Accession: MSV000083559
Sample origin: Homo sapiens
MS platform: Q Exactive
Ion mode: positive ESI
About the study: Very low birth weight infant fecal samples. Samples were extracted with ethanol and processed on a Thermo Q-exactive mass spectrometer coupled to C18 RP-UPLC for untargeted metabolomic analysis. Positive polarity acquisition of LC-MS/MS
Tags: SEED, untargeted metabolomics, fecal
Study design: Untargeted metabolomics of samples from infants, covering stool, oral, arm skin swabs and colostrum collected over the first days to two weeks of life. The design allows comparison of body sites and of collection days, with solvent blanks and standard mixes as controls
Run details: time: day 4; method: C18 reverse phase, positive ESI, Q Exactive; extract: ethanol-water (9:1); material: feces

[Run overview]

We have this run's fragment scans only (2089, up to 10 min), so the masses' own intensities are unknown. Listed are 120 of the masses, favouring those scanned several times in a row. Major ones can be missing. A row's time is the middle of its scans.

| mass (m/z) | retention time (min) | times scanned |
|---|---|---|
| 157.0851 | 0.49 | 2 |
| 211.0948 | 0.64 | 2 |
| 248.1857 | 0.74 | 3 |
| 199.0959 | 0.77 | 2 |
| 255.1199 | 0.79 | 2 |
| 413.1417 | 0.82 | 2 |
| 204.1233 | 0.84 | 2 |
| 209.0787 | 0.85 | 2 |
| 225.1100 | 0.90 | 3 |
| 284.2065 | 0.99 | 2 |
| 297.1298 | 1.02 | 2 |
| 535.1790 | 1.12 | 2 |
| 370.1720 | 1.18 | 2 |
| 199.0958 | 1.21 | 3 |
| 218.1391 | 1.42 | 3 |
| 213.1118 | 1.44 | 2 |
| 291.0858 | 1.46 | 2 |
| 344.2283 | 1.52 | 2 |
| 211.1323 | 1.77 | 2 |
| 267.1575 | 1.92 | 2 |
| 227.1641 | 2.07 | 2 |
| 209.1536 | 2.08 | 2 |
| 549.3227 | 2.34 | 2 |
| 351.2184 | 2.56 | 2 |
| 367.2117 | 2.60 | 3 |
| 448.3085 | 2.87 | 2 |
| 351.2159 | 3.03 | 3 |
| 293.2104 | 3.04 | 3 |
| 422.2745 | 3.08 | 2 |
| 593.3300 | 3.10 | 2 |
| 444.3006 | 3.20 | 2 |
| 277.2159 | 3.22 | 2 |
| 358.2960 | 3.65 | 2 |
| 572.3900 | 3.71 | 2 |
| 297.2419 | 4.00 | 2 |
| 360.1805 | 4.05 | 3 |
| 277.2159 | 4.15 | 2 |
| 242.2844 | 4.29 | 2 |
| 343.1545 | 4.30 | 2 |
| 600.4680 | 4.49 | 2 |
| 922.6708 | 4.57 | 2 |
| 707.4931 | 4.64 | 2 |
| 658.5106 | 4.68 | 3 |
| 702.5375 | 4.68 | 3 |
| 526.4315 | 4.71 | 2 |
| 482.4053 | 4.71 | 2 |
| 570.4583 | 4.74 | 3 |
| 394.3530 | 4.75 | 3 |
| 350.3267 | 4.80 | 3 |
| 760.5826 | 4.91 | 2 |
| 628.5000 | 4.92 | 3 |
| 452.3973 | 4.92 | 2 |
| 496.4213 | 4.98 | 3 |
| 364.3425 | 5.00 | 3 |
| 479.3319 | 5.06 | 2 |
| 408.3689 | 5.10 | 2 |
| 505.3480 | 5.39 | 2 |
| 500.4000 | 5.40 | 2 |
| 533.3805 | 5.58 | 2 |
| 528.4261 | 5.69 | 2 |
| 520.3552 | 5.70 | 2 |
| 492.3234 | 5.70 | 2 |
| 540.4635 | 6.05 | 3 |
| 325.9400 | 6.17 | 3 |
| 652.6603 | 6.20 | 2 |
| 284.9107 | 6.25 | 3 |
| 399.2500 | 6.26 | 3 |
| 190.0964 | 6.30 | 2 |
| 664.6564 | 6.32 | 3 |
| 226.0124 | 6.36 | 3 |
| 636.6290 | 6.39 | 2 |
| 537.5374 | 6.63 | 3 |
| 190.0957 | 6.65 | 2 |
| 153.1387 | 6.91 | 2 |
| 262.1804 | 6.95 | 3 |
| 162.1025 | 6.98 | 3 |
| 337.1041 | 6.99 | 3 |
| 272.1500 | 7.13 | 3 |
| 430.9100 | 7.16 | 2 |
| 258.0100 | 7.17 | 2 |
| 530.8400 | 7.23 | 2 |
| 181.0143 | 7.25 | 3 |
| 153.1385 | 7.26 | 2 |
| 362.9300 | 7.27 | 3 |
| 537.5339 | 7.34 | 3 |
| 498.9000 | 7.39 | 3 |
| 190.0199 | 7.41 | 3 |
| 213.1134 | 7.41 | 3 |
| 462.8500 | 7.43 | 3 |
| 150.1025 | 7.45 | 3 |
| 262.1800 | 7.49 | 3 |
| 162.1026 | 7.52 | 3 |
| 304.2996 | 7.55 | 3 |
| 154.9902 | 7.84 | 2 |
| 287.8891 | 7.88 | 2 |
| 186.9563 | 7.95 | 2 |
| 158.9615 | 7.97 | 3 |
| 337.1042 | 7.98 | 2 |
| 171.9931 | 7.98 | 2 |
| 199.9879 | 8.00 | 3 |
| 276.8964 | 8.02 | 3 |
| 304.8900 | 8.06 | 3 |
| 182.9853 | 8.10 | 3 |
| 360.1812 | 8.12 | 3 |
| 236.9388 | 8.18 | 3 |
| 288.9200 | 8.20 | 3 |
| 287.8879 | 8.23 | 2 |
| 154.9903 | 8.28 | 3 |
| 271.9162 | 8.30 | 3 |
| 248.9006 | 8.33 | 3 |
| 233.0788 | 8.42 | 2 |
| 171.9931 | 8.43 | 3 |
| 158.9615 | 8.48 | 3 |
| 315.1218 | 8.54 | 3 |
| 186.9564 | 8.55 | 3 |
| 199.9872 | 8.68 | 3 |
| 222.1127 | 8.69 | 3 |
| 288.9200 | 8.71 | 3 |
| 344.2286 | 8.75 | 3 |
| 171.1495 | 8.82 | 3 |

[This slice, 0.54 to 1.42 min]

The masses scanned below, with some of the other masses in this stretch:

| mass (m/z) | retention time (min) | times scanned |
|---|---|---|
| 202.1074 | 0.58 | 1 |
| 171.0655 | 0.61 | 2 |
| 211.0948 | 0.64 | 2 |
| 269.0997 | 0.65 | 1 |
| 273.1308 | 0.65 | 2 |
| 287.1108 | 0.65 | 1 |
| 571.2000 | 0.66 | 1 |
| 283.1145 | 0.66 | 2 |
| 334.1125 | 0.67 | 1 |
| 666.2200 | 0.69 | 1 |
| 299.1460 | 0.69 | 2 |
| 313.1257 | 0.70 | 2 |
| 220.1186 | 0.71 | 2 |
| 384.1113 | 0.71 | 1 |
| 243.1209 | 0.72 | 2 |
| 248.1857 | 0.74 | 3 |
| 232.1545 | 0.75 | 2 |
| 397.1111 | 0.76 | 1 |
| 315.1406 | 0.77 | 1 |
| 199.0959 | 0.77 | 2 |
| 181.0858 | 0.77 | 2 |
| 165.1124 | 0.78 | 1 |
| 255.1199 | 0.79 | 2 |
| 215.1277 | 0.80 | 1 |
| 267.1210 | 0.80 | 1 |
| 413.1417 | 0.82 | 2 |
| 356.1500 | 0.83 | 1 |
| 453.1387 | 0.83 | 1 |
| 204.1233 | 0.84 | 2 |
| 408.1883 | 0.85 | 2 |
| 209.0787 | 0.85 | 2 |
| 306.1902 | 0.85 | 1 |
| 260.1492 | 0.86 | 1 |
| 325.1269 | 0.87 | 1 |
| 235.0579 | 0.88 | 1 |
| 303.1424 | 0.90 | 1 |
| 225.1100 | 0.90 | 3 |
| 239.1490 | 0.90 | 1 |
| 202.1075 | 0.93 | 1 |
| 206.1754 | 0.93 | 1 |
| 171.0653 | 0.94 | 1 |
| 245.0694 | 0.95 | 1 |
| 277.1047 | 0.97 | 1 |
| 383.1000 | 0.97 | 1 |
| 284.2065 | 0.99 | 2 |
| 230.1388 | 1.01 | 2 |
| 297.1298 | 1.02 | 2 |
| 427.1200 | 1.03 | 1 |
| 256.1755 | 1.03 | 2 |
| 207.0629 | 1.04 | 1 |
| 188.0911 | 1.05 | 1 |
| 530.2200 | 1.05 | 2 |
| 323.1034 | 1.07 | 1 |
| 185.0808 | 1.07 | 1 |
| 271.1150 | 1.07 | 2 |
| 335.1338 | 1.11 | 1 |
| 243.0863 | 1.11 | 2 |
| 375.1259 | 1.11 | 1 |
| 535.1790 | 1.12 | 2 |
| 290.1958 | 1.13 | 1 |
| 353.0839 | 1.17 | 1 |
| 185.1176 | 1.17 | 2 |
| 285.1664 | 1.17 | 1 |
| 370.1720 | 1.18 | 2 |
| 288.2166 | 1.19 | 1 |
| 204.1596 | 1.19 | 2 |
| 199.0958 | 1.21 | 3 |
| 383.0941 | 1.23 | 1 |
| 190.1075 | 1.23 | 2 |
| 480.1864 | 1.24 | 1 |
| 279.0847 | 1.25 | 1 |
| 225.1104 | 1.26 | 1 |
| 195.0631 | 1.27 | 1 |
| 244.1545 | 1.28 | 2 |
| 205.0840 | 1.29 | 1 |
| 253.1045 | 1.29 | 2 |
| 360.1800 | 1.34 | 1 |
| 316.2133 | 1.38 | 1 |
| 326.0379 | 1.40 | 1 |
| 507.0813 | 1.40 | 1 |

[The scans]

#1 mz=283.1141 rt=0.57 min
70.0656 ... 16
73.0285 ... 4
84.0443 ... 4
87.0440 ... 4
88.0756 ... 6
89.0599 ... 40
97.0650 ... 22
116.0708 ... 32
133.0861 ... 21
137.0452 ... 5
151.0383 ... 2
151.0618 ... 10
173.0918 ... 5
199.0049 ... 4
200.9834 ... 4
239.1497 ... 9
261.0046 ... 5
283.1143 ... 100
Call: Low-mass fragments fit 173.0918 C7H13N2O3+, 116.0708 C5H10NO2+, 89.0599 C4H9O2+, 88.0756 C4H10NO+, 87.0440 C4H7O2+, 84.0443 C4H6NO+, 73.0285 C3H5O2+, 70.0656 C4H8N+. Often a marker: 89.0599 (polyethylene glycol unit), 70.0656 (proline immonium); isomers are possible. Formula candidates: C9H19N2O8+, score 0.13.

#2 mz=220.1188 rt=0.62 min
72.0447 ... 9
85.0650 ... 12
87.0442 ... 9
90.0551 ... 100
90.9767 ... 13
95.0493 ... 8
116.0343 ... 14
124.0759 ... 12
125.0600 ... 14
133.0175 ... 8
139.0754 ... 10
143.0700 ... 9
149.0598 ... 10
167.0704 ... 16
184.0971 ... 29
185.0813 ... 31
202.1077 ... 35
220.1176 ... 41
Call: The ion is C9H18NO5+. Confidence 1.00.
Assigned peaks:
m/z 220.1176 C9H18NO5+ (precursor)
m/z 202.1077 C9H16NO4+ (H2O lost)
m/z 185.0813 C9H13O4+ (H2O + NH3 lost)
m/z 184.0971 C9H14NO3+ (2 H2O lost)
m/z 167.0704 C9H11O3+ (2 H2O + NH3 lost)
m/z 149.0598 C9H9O2+
m/z 143.0700 C7H11O3+ (C2H7NO2 lost)
m/z 139.0754 C8H11O2+
m/z 125.0600 C7H9O2+
m/z 124.0759 C7H10NO+
m/z 116.0343 C4H6NO3+
m/z 95.0493 C6H7O+
m/z 90.0551 C3H8NO2+
m/z 87.0442 C4H7O2+
m/z 85.0650 C5H9O+
m/z 72.0447 C3H6NO+

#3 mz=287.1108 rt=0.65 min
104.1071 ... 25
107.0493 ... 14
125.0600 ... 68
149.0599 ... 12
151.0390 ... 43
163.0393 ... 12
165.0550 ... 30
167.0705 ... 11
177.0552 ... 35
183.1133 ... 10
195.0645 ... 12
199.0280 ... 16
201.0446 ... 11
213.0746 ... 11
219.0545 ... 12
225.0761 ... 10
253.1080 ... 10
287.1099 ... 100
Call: Low-mass fragments fit 104.1071 C5H14NO+. Often a marker: 104.1071 (choline); isomers are possible.

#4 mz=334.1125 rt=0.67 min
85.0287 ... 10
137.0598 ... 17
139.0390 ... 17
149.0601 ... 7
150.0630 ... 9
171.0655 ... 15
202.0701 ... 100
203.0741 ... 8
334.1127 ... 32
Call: Ion C12H17N5NaO5+, likely [M+Na]+ of C12H17N5O5; structure open. Confidence 0.90. Class: Purine nucleosides.
Assigned peaks:
m/z 334.1127 C12H17N5NaO5+ (precursor)
m/z 202.0701 C7H9N5NaO+
m/z 149.0601 C9H9O2+
m/z 139.0390 C7H7O3+
m/z 137.0598 C8H9O2+
m/z 85.0287 C4H5O2+

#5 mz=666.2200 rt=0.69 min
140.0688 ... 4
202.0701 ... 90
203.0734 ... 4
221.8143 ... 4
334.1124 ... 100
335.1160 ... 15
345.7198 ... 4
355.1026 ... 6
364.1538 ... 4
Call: Formula candidates: C34H36NO13+, score 0.22.

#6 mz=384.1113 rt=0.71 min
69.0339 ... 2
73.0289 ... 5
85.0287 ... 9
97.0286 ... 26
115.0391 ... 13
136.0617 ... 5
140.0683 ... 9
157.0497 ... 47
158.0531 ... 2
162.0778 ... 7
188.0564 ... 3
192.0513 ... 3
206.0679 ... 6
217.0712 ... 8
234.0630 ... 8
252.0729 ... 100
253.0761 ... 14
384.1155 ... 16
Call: [M+H]+ of C14H17N5O8; a weak lead is S-N6-succinyladenosine, O=C(O)CC(Nc1ncnc2c1ncn2C1OC(CO)C(O)C1O)C(=O)O or something close to it. Confidence 0.61.
Assigned peaks:
m/z 384.1155 C14H18N5O8+ (precursor)
m/z 252.0729 C9H10N5O4+
m/z 234.0630 C9H8N5O3+
m/z 206.0679 C8H8N5O2+
m/z 162.0778 C7H8N5+
m/z 157.0497 C7H9O4+
m/z 136.0617 C5H6N5+
m/z 115.0391 C5H7O3+
m/z 97.0286 C5H5O2+
m/z 85.0287 C4H5O2+
m/z 73.0289 C3H5O2+
Structure candidates for C14H17N5O8 [M+H]+, most likely first:
35% S-N6-succinyladenosine, O=C(O)CC(Nc1ncnc2c1ncn2C1OC(CO)C(O)C1O)C(=O)O
65% other

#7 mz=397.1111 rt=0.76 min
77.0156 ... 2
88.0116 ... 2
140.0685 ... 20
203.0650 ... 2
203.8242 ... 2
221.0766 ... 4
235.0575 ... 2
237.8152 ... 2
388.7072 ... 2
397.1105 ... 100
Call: Ion formula probably C16H22NaO10+. A better scan would help confirm this.

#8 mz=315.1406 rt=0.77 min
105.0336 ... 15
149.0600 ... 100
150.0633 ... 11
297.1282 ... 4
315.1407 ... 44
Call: Unassigned.

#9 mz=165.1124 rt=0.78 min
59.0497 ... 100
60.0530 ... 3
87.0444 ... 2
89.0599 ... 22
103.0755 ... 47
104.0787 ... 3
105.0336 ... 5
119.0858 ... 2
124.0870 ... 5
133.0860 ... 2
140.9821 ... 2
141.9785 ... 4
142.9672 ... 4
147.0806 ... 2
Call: [M+H]+ of C7H16O4; best candidate, uncertain: Triethylene glycol monomethyl ether, COCCOCCOCCO. Confidence 0.64. Class: Organooxygen compounds.
Assigned peaks:
m/z 103.0755 C5H11O2+ (C2H6O2 lost)
m/z 89.0599 C4H9O2+ (C3H8O2 lost)
m/z 59.0497 C3H7O+
Structure candidates for C7H16O4 [M+H]+, most likely first:
64% Triethylene glycol monomethyl ether, COCCOCCOCCO
36% other

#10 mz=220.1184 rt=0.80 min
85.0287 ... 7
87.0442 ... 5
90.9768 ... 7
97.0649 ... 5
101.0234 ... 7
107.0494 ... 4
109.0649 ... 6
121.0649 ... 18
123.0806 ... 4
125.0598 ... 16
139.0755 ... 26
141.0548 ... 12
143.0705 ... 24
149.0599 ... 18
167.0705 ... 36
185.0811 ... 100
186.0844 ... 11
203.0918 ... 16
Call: Ion C9H18NO5+, likely [M+NH4]+ of C9H14O5; structure open. Confidence 0.99.
Assigned peaks:
m/z 203.0918 C9H15O5+ (NH3 lost)
m/z 185.0811 C9H13O4+ (H2O + NH3 lost)
m/z 167.0705 C9H11O3+ (2 H2O + NH3 lost)
m/z 149.0599 C9H9O2+
m/z 143.0705 C7H11O3+ (C2H7NO2 lost)
m/z 141.0548 C7H9O3+
m/z 139.0755 C8H11O2+
m/z 125.0598 C7H9O2+
m/z 123.0806 C8H11O+
m/z 121.0649 C8H9O+
m/z 109.0649 C7H9O+
m/z 107.0494 C7H7O+
m/z 101.0234 C4H5O3+
m/z 97.0649 C6H9O+
m/z 87.0442 C4H7O2+
m/z 85.0287 C4H5O2+
Structure candidates for C9H14O5 [M+NH4]+, most likely first:
4% 3-hydroxy-4-(6-oxooxan-2-yl)butanoic acid, O=C(O)CC(O)CC1CCCC(=O)O1
4% 4-oxononanedioic acid, O=C(O)CCCCC(=O)CCC(=O)O
3% O=C(O)CCC1CCC(CC(=O)O)O1 (in silico)
89% other

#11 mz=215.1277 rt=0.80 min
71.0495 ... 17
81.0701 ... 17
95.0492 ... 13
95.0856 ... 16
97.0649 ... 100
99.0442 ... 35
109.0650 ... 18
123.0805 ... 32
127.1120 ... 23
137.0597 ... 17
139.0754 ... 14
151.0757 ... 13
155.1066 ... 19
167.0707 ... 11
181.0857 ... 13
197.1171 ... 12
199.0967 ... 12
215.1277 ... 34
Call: The ion is C11H19O4+. Confidence 0.97.
Assigned peaks:
m/z 215.1277 C11H19O4+ (precursor)
m/z 199.0967 C10H15O4+ (CH4 lost)
m/z 197.1171 C11H17O3+ (H2O lost)
m/z 181.0857 C10H13O3+
m/z 167.0707 C9H11O3+
m/z 155.1066 C9H15O2+ (C2H4O2 lost)
m/z 151.0757 C9H11O2+
m/z 139.0754 C8H11O2+ (C3H8O2 lost)
m/z 137.0597 C8H9O2+
m/z 127.1120 C8H15O+ (C3H4O3 lost)
m/z 123.0805 C8H11O+ (C3H8O3 lost)
m/z 109.0650 C7H9O+
m/z 99.0442 C5H7O2+
m/z 97.0649 C6H9O+
m/z 95.0856 C7H11+
m/z 95.0492 C6H7O+
m/z 81.0701 C6H9+
m/z 71.0495 C4H7O+

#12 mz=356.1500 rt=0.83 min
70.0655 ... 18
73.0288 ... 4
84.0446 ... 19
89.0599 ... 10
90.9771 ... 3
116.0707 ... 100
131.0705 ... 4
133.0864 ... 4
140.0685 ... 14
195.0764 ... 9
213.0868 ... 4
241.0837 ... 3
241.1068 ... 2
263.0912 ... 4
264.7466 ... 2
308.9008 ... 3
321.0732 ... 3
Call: Low-mass fragments fit 116.0707 C5H10NO2+, 89.0599 C4H9O2+, 84.0446 C4H6NO+, 70.0655 C4H8N+. Often a marker: 84.0446 (glutamate or glutamine fragment), 70.0655 (proline immonium); isomers are possible.

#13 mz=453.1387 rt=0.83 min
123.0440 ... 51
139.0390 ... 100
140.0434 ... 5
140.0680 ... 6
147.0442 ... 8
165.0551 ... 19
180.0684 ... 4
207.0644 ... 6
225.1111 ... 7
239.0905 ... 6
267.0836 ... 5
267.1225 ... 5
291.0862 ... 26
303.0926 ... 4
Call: Ion C21H25O11+, likely [M+H]+ of C21H24O11; structure open. Confidence 0.97. Class: Flavonoids.
Assigned peaks:
m/z 291.0862 C15H15O6+
m/z 267.1225 C14H19O5+
m/z 239.0905 C12H15O5+
m/z 225.1111 C12H17O4+
m/z 207.0644 C11H11O4+
m/z 165.0551 C9H9O3+
m/z 147.0442 C9H7O2+
m/z 139.0390 C7H7O3+
m/z 123.0440 C7H7O2+
Structure candidates for C21H24O11 [M+H]+, most likely first:
50% Catechin 7-O-glucopyranoside, OCC1OC(Oc2cc(O)c3c(c2)OC(c2ccc(O)c(O)c2)C(O)C3)C(O)C(O)C1O
17% Catechin-5-O-glucoside, OCC1OC(Oc2cc(O)cc3c2CC(O)C(c2ccc(O)c(O)c2)O3)C(O)C(O)C1O
7% Catechin 4'-O-glucopyranoside, OCC1OC(Oc2ccc(C3Oc4cc(O)cc(O)c4CC3O)cc2O)C(O)C(O)C1O
5% Catechin 3'-glucoside, OCC1OC(Oc2cc(C3Oc4cc(O)cc(O)c4CC3O)ccc2O)C(O)C(O)C1O
21% other

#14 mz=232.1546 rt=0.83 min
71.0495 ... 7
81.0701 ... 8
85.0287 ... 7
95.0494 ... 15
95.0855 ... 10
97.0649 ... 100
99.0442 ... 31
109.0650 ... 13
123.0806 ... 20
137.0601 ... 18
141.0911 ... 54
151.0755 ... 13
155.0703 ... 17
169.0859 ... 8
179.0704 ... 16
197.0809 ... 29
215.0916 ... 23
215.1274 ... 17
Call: Ion C11H22NO4+, likely [M+NH4]+ of C11H18O4; structure open. Confidence 0.93.
Assigned peaks:
m/z 215.1274 C11H19O4+ (NH3 lost)
m/z 169.0859 C9H13O3+
m/z 155.0703 C8H11O3+
m/z 151.0755 C9H11O2+
m/z 141.0911 C8H13O2+ (C3H9NO2 lost)
m/z 137.0601 C8H9O2+
m/z 123.0806 C8H11O+
m/z 109.0650 C7H9O+
m/z 99.0442 C5H7O2+
m/z 97.0649 C6H9O+
m/z 95.0855 C7H11+
m/z 95.0494 C6H7O+
m/z 85.0287 C4H5O2+
m/z 81.0701 C6H9+
m/z 71.0495 C4H7O+

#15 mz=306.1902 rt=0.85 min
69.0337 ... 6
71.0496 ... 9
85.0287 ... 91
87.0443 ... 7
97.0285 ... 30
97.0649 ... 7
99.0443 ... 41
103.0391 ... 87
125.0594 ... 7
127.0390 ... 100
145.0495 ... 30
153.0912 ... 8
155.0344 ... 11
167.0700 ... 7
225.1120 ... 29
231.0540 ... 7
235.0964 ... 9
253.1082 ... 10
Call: Ion C14H28NO6+, likely [M+NH4]+ of C14H24O6; structure open. Confidence 0.84.
Assigned peaks:
m/z 225.1120 C12H17O4+
m/z 167.0700 C9H11O3+
m/z 155.0344 C7H7O4+
m/z 153.0912 C9H13O2+
m/z 145.0495 C6H9O4+
m/z 127.0390 C6H7O3+
m/z 125.0594 C7H9O2+
m/z 103.0391 C4H7O3+
m/z 99.0443 C5H7O2+
m/z 97.0649 C6H9O+
m/z 97.0285 C5H5O2+
m/z 87.0443 C4H7O2+
m/z 85.0287 C4H5O2+
m/z 71.0496 C4H7O+
m/z 69.0337 C4H5O+

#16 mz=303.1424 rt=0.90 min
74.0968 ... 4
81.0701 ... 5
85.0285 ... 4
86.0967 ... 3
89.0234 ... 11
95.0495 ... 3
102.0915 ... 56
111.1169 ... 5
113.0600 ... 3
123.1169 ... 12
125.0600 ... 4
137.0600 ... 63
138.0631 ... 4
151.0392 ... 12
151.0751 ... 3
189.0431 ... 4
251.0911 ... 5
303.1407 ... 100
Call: Low-mass fragments fit 123.1169 C9H15+, 111.1169 C8H15+, 89.0234 C3H5O3+, 86.0967 C5H12N+, 85.0285 C4H5O2+, 81.0701 C6H9+, 74.0968 C4H12N+.

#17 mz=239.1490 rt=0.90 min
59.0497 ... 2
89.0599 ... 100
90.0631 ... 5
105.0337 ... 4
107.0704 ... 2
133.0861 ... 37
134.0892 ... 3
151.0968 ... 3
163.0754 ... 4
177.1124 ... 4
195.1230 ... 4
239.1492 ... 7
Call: The ion is C10H23O6+. Confidence 1.00. Class: Organooxygen compounds. May be an in-source fragment.
Assigned peaks:
m/z 239.1492 C10H23O6+ (precursor)
m/z 195.1230 C8H19O5+ (C2H4O lost)
m/z 177.1124 C8H17O4+ (C2H6O2 lost)
m/z 133.0861 C6H13O3+
m/z 89.0599 C4H9O2+

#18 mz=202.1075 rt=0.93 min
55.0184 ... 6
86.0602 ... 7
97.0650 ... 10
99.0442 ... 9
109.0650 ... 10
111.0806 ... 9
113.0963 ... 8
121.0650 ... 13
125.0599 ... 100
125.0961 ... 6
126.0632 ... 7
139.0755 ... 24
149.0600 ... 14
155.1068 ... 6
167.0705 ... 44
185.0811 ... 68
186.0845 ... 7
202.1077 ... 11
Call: The ion is C9H16NO4+. Confidence 1.00.
Assigned peaks:
m/z 202.1077 C9H16NO4+ (precursor)
m/z 185.0811 C9H13O4+ (NH3 lost)
m/z 167.0705 C9H11O3+ (H2O + NH3 lost)
m/z 149.0600 C9H9O2+ (2 H2O + NH3 lost)
m/z 139.0755 C8H11O2+ (CH5NO2 lost)
m/z 125.0961 C8H13O+ (CH3NO3 lost)
m/z 125.0599 C7H9O2+ (C2H7NO2 lost)
m/z 121.0650 C8H9O+
m/z 113.0963 C7H13O+ (C2H3NO3 lost)
m/z 111.0806 C7H11O+ (C2H5NO3 lost)
m/z 109.0650 C7H9O+ (C2H7NO3 lost)
m/z 99.0442 C5H7O2+
m/z 97.0650 C6H9O+
m/z 55.0184 C3H3O+

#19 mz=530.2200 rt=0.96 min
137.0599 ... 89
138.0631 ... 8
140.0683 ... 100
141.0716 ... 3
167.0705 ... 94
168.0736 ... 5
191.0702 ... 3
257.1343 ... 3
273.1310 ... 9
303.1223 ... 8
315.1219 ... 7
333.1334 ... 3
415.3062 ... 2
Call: Ion formula probably C24H36NO12+. A better scan would help confirm this. Confidence 0.67.
Assigned peaks:
m/z 303.1223 C17H19O5+
m/z 167.0705 C9H11O3+
m/z 137.0599 C8H9O2+

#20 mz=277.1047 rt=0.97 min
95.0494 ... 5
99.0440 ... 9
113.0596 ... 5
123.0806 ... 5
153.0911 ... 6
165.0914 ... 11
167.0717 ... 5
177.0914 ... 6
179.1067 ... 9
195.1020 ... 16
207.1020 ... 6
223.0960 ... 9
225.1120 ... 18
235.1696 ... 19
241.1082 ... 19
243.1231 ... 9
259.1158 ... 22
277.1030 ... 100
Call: Ion formula probably C10H17N2O7+. The call may need more than this one scan.

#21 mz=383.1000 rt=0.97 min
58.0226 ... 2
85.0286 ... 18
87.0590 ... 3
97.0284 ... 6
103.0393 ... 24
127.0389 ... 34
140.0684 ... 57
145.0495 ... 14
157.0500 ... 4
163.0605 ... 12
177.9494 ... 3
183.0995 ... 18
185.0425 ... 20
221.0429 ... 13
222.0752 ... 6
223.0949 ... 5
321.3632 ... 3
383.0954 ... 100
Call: Low-mass fragments fit 103.0393 C4H7O3+, 85.0286 C4H5O2+.

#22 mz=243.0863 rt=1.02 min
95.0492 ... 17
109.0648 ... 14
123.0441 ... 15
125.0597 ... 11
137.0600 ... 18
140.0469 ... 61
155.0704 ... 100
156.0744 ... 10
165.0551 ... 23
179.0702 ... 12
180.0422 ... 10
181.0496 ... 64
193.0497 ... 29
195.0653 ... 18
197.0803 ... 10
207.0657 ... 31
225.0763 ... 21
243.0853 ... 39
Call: Ion C11H15O6+, likely [M+H]+ of C11H14O6; structure open. Confidence 0.96. Class: Organooxygen compounds.
Assigned peaks:
m/z 243.0853 C11H15O6+ (precursor)
m/z 225.0763 C11H13O5+ (H2O lost)
m/z 207.0657 C11H11O4+ (2 H2O lost)
m/z 197.0803 C10H13O4+ (CH2O2 lost)
m/z 195.0653 C10H11O4+ (CH4O2 lost)
m/z 193.0497 C10H9O4+
m/z 181.0496 C9H9O4+ (C2H6O2 lost)
m/z 179.0702 C10H11O3+ (CH2O2 + H2O lost)
m/z 165.0551 C9H9O3+ (C2H6O3 lost)
m/z 155.0704 C8H11O3+ (C3H4O3 lost)
m/z 140.0469 C7H8O3+•
m/z 137.0600 C8H9O2+
m/z 125.0597 C7H9O2+
m/z 123.0441 C7H7O2+
m/z 109.0648 C7H9O+
m/z 95.0492 C6H7O+
Structure candidates for C11H14O6 [M+H]+, most likely first:
48% 2,3-dihydroxy-1-(4-hydroxy-3,5-dimethoxyphenyl)propan-1-one, COc1cc(C(=O)C(O)CO)cc(OC)c1O
4% methyl 2-hydroxy-2-(4-hydroxy-3,5-dimethoxyphenyl)acetate, COC(=O)C(O)c1cc(OC)c(O)c(OC)c1
48% other

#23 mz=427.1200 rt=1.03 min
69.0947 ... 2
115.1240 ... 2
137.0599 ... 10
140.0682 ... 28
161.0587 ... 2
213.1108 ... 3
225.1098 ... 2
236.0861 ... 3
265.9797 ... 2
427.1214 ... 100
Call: Ion formula probably C17H24NaO11+. This ion alone may not settle the call.

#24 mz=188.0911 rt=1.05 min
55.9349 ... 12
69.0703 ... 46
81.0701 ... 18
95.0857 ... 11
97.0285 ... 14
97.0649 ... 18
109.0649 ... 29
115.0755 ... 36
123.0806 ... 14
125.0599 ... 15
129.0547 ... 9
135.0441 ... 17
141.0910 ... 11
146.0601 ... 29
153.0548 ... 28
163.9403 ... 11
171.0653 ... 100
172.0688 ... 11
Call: Ion C8H14NO4+, likely [M+NH4]+ of C8H10O4; structure open. Confidence 0.93.
Assigned peaks:
m/z 171.0653 C8H11O4+ (NH3 lost)
m/z 153.0548 C8H9O3+ (H2O + NH3 lost)
m/z 135.0441 C8H7O2+ (2 H2O + NH3 lost)
m/z 129.0547 C6H9O3+ (C2H5NO lost)
m/z 125.0599 C7H9O2+ (CH5NO2 lost)
m/z 115.0755 C6H11O2+ (C2H3NO2 lost)
m/z 109.0649 C7H9O+ (CH5NO3 lost)
m/z 97.0649 C6H9O+ (C2H5NO3 lost)
m/z 97.0285 C5H5O2+ (C3H9NO2 lost)
m/z 95.0857 C7H11+ (CH3NO4 lost)
m/z 81.0701 C6H9+
m/z 69.0703 C5H9+

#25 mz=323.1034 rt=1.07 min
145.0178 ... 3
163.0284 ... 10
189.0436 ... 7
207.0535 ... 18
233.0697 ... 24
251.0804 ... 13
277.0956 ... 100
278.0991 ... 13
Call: Reads as metal adduct ion. Confidence 0.51.

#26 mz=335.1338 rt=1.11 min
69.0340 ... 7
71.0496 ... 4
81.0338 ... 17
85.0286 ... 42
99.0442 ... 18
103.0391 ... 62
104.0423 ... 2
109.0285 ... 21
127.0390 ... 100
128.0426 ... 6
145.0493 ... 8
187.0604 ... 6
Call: Ion C14H23O9+, likely [M+H]+ of C14H22O9; structure open. Confidence 0.76.
Assigned peaks:
m/z 187.0604 C8H11O5+
m/z 145.0493 C6H9O4+
m/z 127.0390 C6H7O3+
m/z 109.0285 C6H5O2+
m/z 103.0391 C4H7O3+
m/z 99.0442 C5H7O2+
m/z 85.0286 C4H5O2+
m/z 81.0338 C5H5O+
m/z 71.0496 C4H7O+
m/z 69.0340 C4H5O+

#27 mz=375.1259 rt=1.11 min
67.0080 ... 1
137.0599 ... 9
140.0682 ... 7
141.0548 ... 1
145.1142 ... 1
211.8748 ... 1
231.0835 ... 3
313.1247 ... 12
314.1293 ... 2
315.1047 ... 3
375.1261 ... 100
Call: Ion C14H24NaO10+, likely [M+Na]+ of C14H24O10; structure open. A better scan would help confirm this. Confidence 0.87.
Assigned peaks:
m/z 375.1261 C14H24NaO10+ (precursor)
m/z 315.1047 C12H20NaO8+ (C2H4O2 lost)
m/z 313.1247 C13H22NaO7+ (CH2O3 lost)
m/z 231.0835 C8H16NaO6+
m/z 141.0548 C7H9O3+
m/z 137.0599 C8H9O2+
Structure candidates for C14H24O10 [M+Na]+, most likely first:
10% CCOC1OC(COC(=O)CC(C)(O)CC(=O)O)C(O)C(O)C1O
3% CCOC1OC(CO)C(OC(=O)CC(C)(O)CC(=O)O)C(O)C1O
87% other

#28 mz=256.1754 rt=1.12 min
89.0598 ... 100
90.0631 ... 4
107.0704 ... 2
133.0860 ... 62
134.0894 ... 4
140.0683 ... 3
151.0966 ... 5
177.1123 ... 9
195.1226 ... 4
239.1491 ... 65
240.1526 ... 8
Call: pentaethylene glycol, OCCOCCOCCOCCOCCO; C10H22O6, [M+NH4]+. No standard was run. Confidence 0.91.
Assigned peaks:
m/z 239.1491 C10H23O6+ (NH3 lost)
m/z 195.1226 C8H19O5+ (piece *OCCOCCOCCOCCO)
m/z 177.1123 C8H17O4+ (piece *CCOCCOCCOCCO)
m/z 151.0966 C6H15O4+ (piece *OCCOCCOCCO)
m/z 133.0860 C6H13O3+ (piece *CCOCCOCCO)
m/z 89.0598 C4H9O2+ (piece *CCOCCO)
Structure candidates for C10H22O6 [M+NH4]+, most likely first:
91% pentaethylene glycol, OCCOCCOCCOCCOCCO
9% other

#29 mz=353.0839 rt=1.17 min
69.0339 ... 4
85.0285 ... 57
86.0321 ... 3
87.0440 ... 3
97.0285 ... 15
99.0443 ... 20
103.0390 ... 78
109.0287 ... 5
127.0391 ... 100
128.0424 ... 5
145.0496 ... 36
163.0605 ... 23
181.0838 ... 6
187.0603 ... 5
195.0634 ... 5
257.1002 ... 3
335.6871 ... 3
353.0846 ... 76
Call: Low-mass fragments fit 103.0390 C4H7O3+, 85.0285 C4H5O2+. Formula candidates: C14H18NaO9+, score 0.49.

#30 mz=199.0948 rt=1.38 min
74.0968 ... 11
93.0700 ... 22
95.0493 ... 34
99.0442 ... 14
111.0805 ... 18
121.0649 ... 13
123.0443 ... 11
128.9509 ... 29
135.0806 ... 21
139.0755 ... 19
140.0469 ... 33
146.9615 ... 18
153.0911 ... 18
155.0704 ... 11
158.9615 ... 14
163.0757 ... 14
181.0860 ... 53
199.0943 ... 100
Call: Low-mass fragments fit 93.0700 C7H9+.

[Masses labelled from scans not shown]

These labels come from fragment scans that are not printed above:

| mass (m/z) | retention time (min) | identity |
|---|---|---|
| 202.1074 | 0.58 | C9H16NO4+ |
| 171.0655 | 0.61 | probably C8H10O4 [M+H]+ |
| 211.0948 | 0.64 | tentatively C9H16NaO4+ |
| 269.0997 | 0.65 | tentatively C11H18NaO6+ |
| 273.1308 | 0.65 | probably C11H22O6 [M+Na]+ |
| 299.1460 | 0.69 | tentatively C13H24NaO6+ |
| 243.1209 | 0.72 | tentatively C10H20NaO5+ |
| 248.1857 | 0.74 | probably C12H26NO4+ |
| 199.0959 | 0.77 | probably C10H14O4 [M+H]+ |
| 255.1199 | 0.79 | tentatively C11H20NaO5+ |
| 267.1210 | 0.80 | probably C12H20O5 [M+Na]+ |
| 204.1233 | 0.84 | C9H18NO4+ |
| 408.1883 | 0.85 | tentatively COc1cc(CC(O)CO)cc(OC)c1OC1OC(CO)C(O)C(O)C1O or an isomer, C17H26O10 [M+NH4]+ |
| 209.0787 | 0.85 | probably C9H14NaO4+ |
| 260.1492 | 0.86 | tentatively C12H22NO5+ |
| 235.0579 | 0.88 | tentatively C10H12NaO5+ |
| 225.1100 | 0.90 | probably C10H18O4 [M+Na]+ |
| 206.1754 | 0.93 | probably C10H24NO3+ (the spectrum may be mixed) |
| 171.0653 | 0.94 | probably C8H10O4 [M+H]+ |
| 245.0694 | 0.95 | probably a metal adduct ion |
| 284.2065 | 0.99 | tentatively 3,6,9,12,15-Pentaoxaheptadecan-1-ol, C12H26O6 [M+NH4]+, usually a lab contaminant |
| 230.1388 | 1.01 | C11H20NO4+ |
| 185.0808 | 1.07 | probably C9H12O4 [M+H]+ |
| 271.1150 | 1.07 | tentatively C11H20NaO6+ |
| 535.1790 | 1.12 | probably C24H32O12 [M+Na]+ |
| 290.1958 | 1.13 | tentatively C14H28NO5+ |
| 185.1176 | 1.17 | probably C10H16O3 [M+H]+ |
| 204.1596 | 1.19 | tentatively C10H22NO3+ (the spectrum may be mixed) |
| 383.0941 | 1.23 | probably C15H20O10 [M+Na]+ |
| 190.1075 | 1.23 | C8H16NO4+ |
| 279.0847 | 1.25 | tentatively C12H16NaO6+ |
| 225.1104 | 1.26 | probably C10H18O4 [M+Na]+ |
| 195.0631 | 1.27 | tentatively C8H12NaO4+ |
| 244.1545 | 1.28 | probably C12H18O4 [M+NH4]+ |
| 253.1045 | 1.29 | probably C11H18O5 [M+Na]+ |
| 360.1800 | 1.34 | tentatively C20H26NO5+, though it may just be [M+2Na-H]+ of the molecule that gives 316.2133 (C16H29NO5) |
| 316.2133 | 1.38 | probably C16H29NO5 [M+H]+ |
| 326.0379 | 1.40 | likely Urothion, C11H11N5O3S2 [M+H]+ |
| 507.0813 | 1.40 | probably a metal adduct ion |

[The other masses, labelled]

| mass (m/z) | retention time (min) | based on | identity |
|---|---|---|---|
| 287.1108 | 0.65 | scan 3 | unlabelled |
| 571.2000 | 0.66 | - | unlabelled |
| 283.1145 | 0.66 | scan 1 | unlabelled |
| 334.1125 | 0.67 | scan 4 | probably C12H17N5O5 [M+Na]+ |
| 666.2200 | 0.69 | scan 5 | unlabelled |
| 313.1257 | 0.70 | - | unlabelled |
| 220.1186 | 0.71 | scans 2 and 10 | probably C9H14O5 [M+NH4]+ |
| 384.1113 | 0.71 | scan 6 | tentatively S-N6-succinyladenosine or an isomer, C14H17N5O8 [M+H]+ |
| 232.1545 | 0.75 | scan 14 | probably C11H18O4 [M+NH4]+ |
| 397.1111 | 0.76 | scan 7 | tentatively C16H22NaO10+ |
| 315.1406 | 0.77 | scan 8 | unlabelled |
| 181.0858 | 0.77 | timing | probably [M+H-H2O]+ of the molecule that gives 199.0959 (C10H14O4) |
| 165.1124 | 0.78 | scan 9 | tentatively Triethylene glycol monomethyl ether, C7H16O4 [M+H]+, usually a lab contaminant |
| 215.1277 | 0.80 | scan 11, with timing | probably [M+H]+ of the molecule that gives 232.1545 (C11H18O4) |
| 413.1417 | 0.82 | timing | probably [M+Na]+ of the molecule that gives 408.1883 (tentatively COc1cc(CC(O)CO)cc(OC)c1OC1OC(CO)C(O)C(O)C1O or an isomer) |
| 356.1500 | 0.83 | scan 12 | unlabelled |
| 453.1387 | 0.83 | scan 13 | probably C21H24O11 [M+H]+ |
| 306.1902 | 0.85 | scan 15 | probably C14H24O6 [M+NH4]+ |
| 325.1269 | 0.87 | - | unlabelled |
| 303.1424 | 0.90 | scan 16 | unlabelled |
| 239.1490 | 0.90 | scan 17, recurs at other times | C10H23O6+ (perhaps background, or a peak's tail) |
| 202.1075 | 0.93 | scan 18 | C9H16NO4+ |
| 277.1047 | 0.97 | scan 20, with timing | tentatively C10H17N2O7+, though it may just be [M+K]+ of the molecule that gives 256.1755 (pentaethylene glycol), usually a lab contaminant |
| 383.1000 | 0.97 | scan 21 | unlabelled |
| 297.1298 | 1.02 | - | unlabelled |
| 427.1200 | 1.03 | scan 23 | tentatively C17H24NaO11+ |
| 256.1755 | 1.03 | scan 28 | pentaethylene glycol, C10H22O6 [M+NH4]+, usually a lab contaminant |
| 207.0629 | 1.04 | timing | probably [M+Na]+ of the molecule that gives 185.0808 (C9H12O4) |
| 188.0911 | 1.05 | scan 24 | probably C8H10O4 [M+NH4]+ |
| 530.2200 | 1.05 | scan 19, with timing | probably [M+NH4]+ of the molecule that gives 535.1790 (C24H32O12) |
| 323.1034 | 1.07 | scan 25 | probably a metal adduct ion |
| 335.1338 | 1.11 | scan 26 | probably C14H22O9 [M+H]+ |
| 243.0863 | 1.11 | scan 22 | probably C11H14O6 [M+H]+ |
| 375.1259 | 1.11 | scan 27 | probably C14H24O10 [M+Na]+ |
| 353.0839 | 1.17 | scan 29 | unlabelled |
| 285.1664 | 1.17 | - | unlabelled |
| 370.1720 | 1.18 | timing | probably [M+NH4]+ of the molecule that gives 375.1259 (C14H24O10) |
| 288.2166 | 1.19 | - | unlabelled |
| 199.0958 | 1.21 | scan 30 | unlabelled |
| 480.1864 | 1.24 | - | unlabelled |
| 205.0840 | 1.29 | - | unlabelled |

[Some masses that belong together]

- At 0.75 min, 2 masses probably come from one molecule, C11H18O4: 232.1545 [M+NH4]+ and 215.1277 [M+H]+.
- At 0.77 min, 2 masses probably come from one molecule, C10H14O4: 199.0959 [M+H]+ and 181.0858 [M+H-H2O]+.
- At 0.85 min, 2 masses probably come from one molecule, tentatively COc1cc(CC(O)CO)cc(OC)c1OC1OC(CO)C(O)C(O)C1O or an isomer (C17H26O10): 408.1883 [M+NH4]+ and 413.1417 [M+Na]+.
- At 1.07 min, 2 masses probably come from one molecule, C9H12O4: 185.0808 [M+H]+ and 207.0629 [M+Na]+.
- At 1.11 min, 2 masses probably come from one molecule, C14H24O10: 375.1259 [M+Na]+ and 370.1720 [M+NH4]+.
- At 1.12 min, 2 masses probably come from one molecule, C24H32O12: 535.1790 [M+Na]+ and 530.2200 [M+NH4]+.